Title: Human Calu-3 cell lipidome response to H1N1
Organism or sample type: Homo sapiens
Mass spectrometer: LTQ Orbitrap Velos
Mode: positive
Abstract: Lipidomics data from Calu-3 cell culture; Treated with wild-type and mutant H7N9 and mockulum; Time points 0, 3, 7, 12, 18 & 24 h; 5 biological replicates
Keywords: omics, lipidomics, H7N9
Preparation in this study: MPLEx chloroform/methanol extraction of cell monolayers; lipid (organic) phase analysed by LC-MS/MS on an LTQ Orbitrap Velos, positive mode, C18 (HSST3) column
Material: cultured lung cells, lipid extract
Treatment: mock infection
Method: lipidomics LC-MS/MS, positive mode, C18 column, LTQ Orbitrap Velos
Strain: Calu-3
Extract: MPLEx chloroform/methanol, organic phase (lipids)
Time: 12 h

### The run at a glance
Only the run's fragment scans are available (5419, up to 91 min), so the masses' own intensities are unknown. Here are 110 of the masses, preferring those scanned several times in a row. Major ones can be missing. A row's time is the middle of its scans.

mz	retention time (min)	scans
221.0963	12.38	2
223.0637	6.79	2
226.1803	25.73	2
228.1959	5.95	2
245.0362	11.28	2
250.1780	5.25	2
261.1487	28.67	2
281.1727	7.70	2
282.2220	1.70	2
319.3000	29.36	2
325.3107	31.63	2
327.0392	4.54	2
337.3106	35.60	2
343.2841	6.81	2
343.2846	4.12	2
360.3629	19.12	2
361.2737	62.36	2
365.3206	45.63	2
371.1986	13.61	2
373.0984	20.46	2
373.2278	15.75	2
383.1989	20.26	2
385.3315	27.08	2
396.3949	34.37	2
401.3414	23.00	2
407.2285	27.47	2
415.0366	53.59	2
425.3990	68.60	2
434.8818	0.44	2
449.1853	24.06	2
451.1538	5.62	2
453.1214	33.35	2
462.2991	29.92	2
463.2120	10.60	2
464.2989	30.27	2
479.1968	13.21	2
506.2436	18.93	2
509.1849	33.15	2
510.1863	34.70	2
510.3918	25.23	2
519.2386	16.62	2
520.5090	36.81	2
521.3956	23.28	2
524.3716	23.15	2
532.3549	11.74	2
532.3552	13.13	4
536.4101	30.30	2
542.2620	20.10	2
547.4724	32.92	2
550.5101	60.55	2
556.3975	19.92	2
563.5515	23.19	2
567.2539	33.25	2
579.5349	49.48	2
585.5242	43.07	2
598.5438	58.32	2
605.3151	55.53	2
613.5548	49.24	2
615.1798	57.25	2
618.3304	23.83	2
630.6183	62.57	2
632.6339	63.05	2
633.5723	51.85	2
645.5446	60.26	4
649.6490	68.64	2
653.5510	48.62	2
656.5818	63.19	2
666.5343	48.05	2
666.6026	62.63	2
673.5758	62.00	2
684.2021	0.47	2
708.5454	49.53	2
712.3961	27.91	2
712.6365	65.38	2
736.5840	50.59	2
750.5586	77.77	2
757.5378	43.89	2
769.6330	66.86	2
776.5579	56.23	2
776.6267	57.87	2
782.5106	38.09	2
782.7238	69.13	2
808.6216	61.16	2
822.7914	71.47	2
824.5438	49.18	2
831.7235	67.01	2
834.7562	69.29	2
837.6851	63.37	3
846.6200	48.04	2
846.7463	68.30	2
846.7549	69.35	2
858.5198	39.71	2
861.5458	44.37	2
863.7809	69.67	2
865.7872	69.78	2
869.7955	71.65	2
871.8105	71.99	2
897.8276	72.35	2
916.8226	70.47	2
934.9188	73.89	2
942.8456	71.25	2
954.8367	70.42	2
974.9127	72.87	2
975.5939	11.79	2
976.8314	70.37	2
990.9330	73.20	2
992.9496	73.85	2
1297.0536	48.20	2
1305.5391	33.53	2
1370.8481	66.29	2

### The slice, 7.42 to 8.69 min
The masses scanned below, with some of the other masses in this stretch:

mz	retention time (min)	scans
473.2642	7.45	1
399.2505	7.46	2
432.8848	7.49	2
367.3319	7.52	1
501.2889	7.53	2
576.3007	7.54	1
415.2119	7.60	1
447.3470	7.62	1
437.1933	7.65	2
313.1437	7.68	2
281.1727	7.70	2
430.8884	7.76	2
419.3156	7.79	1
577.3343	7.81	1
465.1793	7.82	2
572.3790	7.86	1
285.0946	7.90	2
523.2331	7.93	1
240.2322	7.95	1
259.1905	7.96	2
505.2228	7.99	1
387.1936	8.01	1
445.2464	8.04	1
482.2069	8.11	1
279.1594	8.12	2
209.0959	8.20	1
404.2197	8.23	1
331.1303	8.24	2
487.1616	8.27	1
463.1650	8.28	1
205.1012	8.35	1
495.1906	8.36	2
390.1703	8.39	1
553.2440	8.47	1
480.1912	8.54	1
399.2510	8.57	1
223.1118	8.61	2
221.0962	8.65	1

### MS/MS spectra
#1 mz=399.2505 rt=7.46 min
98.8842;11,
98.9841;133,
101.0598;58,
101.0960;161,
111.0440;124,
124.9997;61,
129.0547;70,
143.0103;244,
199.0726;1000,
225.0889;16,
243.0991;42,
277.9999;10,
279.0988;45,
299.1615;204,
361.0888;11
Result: Formula C18H39O7P, ion [M+H]+. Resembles Tri(butoxyethyl)phosphate (CCCCOCCOP(=O)(OCCOCCCC)OCCOCCCC) but not peak for peak; possibly an isomer.
Assigned peaks: 98.9841 = H4O4P+; 101.0960 = C6H13O+; 124.9997 = C2H6O4P+; 143.0103 = C2H8O5P+; 199.0726 = C6H16O5P+; 225.0889 = C8H18O5P+; 243.0991 = C8H20O6P+; 299.1615 = C12H28O6P+

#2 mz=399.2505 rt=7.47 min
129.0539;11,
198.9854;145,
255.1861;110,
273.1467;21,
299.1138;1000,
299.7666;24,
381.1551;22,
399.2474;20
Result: Tentative composition C18H40O7P+. Some main peaks are unassigned, so the spectrum may be mixed.

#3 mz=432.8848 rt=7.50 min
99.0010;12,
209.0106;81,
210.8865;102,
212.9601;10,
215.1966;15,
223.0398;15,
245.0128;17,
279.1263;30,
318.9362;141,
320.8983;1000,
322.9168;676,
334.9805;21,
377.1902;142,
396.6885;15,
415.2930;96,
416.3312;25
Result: Reads as inorganic or metal-containing ion. A better scan would help confirm this.

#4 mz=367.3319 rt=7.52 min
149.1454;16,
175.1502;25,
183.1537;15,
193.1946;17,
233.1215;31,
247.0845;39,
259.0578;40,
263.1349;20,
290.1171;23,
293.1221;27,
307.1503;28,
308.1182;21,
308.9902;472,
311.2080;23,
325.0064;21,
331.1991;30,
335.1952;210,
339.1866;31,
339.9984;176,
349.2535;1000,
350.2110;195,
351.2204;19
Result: The ion is C22H43N2O2+. A better scan would help confirm this. Some main peaks are unassigned, so the spectrum may be mixed.

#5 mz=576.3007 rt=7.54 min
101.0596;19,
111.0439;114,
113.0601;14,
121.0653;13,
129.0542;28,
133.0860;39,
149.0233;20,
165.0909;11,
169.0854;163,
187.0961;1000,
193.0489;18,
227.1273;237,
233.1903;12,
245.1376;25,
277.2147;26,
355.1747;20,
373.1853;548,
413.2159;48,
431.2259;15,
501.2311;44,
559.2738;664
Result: C27H46NO12+; most likely C27H42O12 as [M+NH4]+. No structure assigned.
Assigned peaks: 111.0439 = C6H7O2+; 169.0854 = C9H13O3+; 187.0961 = C9H15O4+; 227.1273 = C12H19O4+; 373.1853 = C18H29O8+; 413.2159 = C21H33O8+; 501.2311 = C24H37O11+ (C3H9NO lost); 559.2738 = C27H43O12+ (NH3 lost)

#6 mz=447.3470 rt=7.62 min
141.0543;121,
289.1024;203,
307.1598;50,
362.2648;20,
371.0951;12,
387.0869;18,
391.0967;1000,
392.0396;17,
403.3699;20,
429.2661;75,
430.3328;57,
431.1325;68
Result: Tentative composition C28H47O4+. Some main peaks are unassigned, so the spectrum may be mixed.

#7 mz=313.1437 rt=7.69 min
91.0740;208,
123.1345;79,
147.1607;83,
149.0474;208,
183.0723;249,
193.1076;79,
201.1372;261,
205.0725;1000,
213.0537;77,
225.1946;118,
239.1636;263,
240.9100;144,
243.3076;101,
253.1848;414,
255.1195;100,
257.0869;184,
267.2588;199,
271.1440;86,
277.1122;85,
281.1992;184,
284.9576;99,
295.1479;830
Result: The ion is C19H21O4+. A better scan would help confirm this. Some main peaks are unassigned, so the spectrum may be mixed.

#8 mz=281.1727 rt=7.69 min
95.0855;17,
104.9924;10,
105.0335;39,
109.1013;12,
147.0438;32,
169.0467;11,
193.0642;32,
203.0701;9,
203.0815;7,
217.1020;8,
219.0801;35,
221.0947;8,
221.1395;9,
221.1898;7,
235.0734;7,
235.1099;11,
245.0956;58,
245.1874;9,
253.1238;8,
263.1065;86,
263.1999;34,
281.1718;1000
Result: Tentative composition C14H26NaO4+. This spectrum alone may not be enough to confirm it.

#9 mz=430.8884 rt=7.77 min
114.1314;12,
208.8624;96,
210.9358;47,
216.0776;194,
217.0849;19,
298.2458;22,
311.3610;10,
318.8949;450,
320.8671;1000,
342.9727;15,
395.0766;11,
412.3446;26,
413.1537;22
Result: Reads as inorganic or metal-containing ion. A better scan would help confirm this.

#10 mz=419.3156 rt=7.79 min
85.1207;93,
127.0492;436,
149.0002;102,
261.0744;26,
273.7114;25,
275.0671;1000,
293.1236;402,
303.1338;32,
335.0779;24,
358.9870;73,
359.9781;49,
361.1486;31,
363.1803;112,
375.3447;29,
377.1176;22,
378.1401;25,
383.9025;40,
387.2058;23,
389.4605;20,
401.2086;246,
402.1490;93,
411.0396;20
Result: Tentative composition C26H43O4+. A better scan would help confirm this. Some main peaks are unassigned, so the spectrum may be mixed.

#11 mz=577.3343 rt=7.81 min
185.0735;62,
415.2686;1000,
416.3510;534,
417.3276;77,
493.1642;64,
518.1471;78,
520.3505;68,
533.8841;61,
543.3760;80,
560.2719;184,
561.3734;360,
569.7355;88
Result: C30H50NaO9+; most likely C30H50O9 as [M+Na]+. No structure assigned. A better scan would help confirm this.
Candidates for C30H50O9 [M+Na]+, with the chance of each: CC(CCC(=O)OC1OC(CO)C(O)C(O)C1O)C1CCC2C3C(O)CC4CC(O)CCC4(C)C3CCC12C: 0.06; deoxycholayl-24-galactoside, CC(CCC(=O)OC1OC(CO)C(O)C(O)C1O)C1CCC2C3CCC4CC(O)CCC4(C)C3CC(O)C12C: 0.04; other: 0.90

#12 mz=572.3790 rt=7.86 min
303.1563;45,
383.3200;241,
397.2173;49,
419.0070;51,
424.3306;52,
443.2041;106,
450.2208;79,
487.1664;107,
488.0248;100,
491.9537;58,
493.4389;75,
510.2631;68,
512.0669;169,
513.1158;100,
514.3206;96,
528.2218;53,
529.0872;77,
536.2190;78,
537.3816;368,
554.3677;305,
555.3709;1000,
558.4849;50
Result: Elutes with scan 11, and together they fit one molecule, C30H50O9, as [M+Na]+ there and [M+NH4]+ here. So this ion is probably C30H54NO9+.

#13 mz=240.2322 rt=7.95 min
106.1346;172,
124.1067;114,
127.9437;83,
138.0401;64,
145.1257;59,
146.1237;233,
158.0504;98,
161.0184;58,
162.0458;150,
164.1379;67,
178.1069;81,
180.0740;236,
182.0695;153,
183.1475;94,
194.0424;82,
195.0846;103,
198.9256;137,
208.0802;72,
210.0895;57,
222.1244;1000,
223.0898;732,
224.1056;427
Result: Tentative composition C15H30NO+. Some main peaks are unassigned, so the spectrum may be mixed.

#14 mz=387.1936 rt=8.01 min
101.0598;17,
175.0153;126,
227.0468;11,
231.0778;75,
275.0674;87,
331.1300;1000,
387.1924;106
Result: Neutral losses: C4H8 to 331.1300. Formula candidates: C19H32O6P+, score 0.50. Top candidate: [M+H]+ of C19H31O6P. Under C19H32O6P+: fragment formulas: 331.1300 C15H24O6P+, 275.0674 C11H16O6P+, 231.0778 C10H16O4P+, 175.0153 C6H8O4P+. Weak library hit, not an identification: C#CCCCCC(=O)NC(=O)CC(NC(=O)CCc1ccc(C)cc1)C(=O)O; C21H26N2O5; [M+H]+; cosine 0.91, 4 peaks.

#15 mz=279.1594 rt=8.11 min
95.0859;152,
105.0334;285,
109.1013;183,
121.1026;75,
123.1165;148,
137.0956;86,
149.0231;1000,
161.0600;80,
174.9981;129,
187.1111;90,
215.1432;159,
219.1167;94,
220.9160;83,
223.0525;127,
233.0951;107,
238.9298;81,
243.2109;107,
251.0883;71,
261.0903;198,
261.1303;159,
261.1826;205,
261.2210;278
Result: The ion is C16H23O4+.
Assigned peaks: 95.0859 = C7H11+; 105.0334 = C7H5O+; 109.1013 = C8H13+; 123.1165 = C9H15+; 137.0956 = C9H13O+; 149.0231 = C8H5O3+; 161.0600 = C10H9O2+; 187.1111 = C13H15O+ (C3H8O3 lost); 215.1432 = C15H19O+ (CH2O2 + H2O lost)

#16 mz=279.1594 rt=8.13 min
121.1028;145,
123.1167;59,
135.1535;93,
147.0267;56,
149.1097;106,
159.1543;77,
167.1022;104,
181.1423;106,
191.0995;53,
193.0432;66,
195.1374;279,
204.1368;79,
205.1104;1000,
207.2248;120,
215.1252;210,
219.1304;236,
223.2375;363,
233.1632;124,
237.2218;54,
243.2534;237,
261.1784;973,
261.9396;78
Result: The ion is C16H23O4+. A better scan would help confirm this. Some main peaks are unassigned, so the spectrum may be mixed.

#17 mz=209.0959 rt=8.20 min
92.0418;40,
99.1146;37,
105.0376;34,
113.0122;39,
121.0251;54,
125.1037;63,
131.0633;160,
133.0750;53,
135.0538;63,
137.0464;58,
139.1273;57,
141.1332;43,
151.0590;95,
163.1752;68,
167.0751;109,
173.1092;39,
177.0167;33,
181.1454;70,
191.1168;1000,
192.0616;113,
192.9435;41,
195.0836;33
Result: The ion is C15H13O+. A better scan would help confirm this. Some main peaks are unassigned, so the spectrum may be mixed.

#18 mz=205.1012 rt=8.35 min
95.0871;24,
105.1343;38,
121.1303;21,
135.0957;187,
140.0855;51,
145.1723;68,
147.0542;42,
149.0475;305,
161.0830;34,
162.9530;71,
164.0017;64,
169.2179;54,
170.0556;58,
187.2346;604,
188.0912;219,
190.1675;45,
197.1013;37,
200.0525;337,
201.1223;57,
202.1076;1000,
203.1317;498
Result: Tentative composition C16H13+. This ion alone may not settle the call. Some main peaks are unassigned, so the spectrum may be mixed.

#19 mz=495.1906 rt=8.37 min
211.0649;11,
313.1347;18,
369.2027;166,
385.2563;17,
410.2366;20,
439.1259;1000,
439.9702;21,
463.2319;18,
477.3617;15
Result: Formula candidates: C21H37O9P2+, score 0.69. Top candidate: [M+H]+ of C21H36O9P2. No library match.

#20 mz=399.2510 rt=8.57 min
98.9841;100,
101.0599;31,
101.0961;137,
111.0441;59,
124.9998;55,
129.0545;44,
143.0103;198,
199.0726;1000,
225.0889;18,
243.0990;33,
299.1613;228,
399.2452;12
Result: Level 3: C18H39O7P | [M+H]+ | Tri(butoxyethyl)phosphate or isomer | CCCCOCCOP(=O)(OCCOCCCC)OCCOCCCC.
Assigned peaks: 98.9841 = H4O4P+; 101.0961 = C6H13O+; 124.9998 = C2H6O4P+; 143.0103 = C2H8O5P+; 199.0726 = C6H16O5P+; 225.0889 = C8H18O5P+; 243.0990 = C8H20O6P+; 299.1613 = C12H28O6P+

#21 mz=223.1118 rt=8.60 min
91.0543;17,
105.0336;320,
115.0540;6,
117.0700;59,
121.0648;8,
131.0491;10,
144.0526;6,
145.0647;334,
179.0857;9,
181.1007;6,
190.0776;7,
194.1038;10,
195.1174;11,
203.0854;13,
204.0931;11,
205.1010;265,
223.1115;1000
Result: C16H15O+; most likely C16H14O as [M+H]+. No structure assigned.
Assigned peaks: 91.0543 = C7H7+; 105.0336 = C7H5O+; 117.0700 = C9H9+; 145.0647 = C10H9O+ (C6H6 lost); 205.1010 = C16H13+ (H2O lost); 223.1115 = C16H15O+ precursor
Candidates for C16H14O [M+H]+, with the chance of each: Dypnone, CC(=CC(=O)c1ccccc1)c1ccccc1: 0.27; 2-methyl-1,3-diphenylprop-2-en-1-one, CC(=Cc1ccccc1)C(=O)c1ccccc1: 0.04; other: 0.69

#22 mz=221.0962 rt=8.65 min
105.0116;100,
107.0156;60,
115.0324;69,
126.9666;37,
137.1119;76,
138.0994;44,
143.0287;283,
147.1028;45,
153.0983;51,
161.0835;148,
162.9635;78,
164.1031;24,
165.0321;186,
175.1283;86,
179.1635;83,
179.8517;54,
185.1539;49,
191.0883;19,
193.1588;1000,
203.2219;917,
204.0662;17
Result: The ion is C16H13O+. A better scan would help confirm this. Some main peaks are unassigned, so the spectrum may be mixed.

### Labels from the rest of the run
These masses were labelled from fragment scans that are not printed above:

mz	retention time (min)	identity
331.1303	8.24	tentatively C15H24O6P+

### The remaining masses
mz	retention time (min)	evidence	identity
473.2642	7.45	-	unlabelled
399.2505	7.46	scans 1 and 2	tentatively Tri(butoxyethyl)phosphate or an isomer, C18H39O7P [M+H]+, usually a lab contaminant
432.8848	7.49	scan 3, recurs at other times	probably an inorganic or metal-containing ion (perhaps background, or a peak's tail)
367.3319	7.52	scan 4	probably C22H43N2O2+ (the spectrum may be mixed)
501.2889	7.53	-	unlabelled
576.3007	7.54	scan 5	probably C27H42O12 [M+NH4]+
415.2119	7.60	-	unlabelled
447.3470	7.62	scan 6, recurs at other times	tentatively C28H47O4+ (the spectrum may be mixed) (perhaps background, or a peak's tail)
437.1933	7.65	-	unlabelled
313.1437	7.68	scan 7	probably C19H21O4+ (the spectrum may be mixed)
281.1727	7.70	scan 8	tentatively C14H26NaO4+
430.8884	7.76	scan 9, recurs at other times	probably an inorganic or metal-containing ion (perhaps background, or a peak's tail)
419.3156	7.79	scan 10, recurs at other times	tentatively C26H43O4+ (the spectrum may be mixed) (perhaps background, or a peak's tail)
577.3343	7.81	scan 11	probably C30H50O9 [M+Na]+
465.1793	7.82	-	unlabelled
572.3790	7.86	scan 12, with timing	probably [M+NH4]+ of the molecule that gives 577.3343 (C30H50O9)
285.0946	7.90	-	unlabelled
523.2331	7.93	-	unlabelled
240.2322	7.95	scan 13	tentatively C15H30NO+ (the spectrum may be mixed)
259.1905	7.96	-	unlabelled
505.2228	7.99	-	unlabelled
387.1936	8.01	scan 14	unlabelled
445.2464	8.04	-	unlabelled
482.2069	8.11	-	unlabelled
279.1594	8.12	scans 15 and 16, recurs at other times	C16H23O4+ (perhaps background, or a peak's tail)
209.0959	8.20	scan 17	probably C15H13O+ (the spectrum may be mixed)
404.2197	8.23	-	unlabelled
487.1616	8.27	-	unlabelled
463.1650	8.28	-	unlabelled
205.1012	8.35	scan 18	tentatively C16H13+ (the spectrum may be mixed)
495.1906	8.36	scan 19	unlabelled
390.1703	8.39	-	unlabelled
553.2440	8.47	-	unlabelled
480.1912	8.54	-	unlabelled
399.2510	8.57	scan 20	tentatively Tri(butoxyethyl)phosphate or an isomer, C18H39O7P [M+H]+, usually a lab contaminant
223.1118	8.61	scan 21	probably C16H14O [M+H]+
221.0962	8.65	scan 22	probably C16H13O+ (the spectrum may be mixed)

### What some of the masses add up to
- At 7.81 min, 2 masses probably come from one molecule, C30H50O9: 577.3343 [M+Na]+ and 572.3790 [M+NH4]+.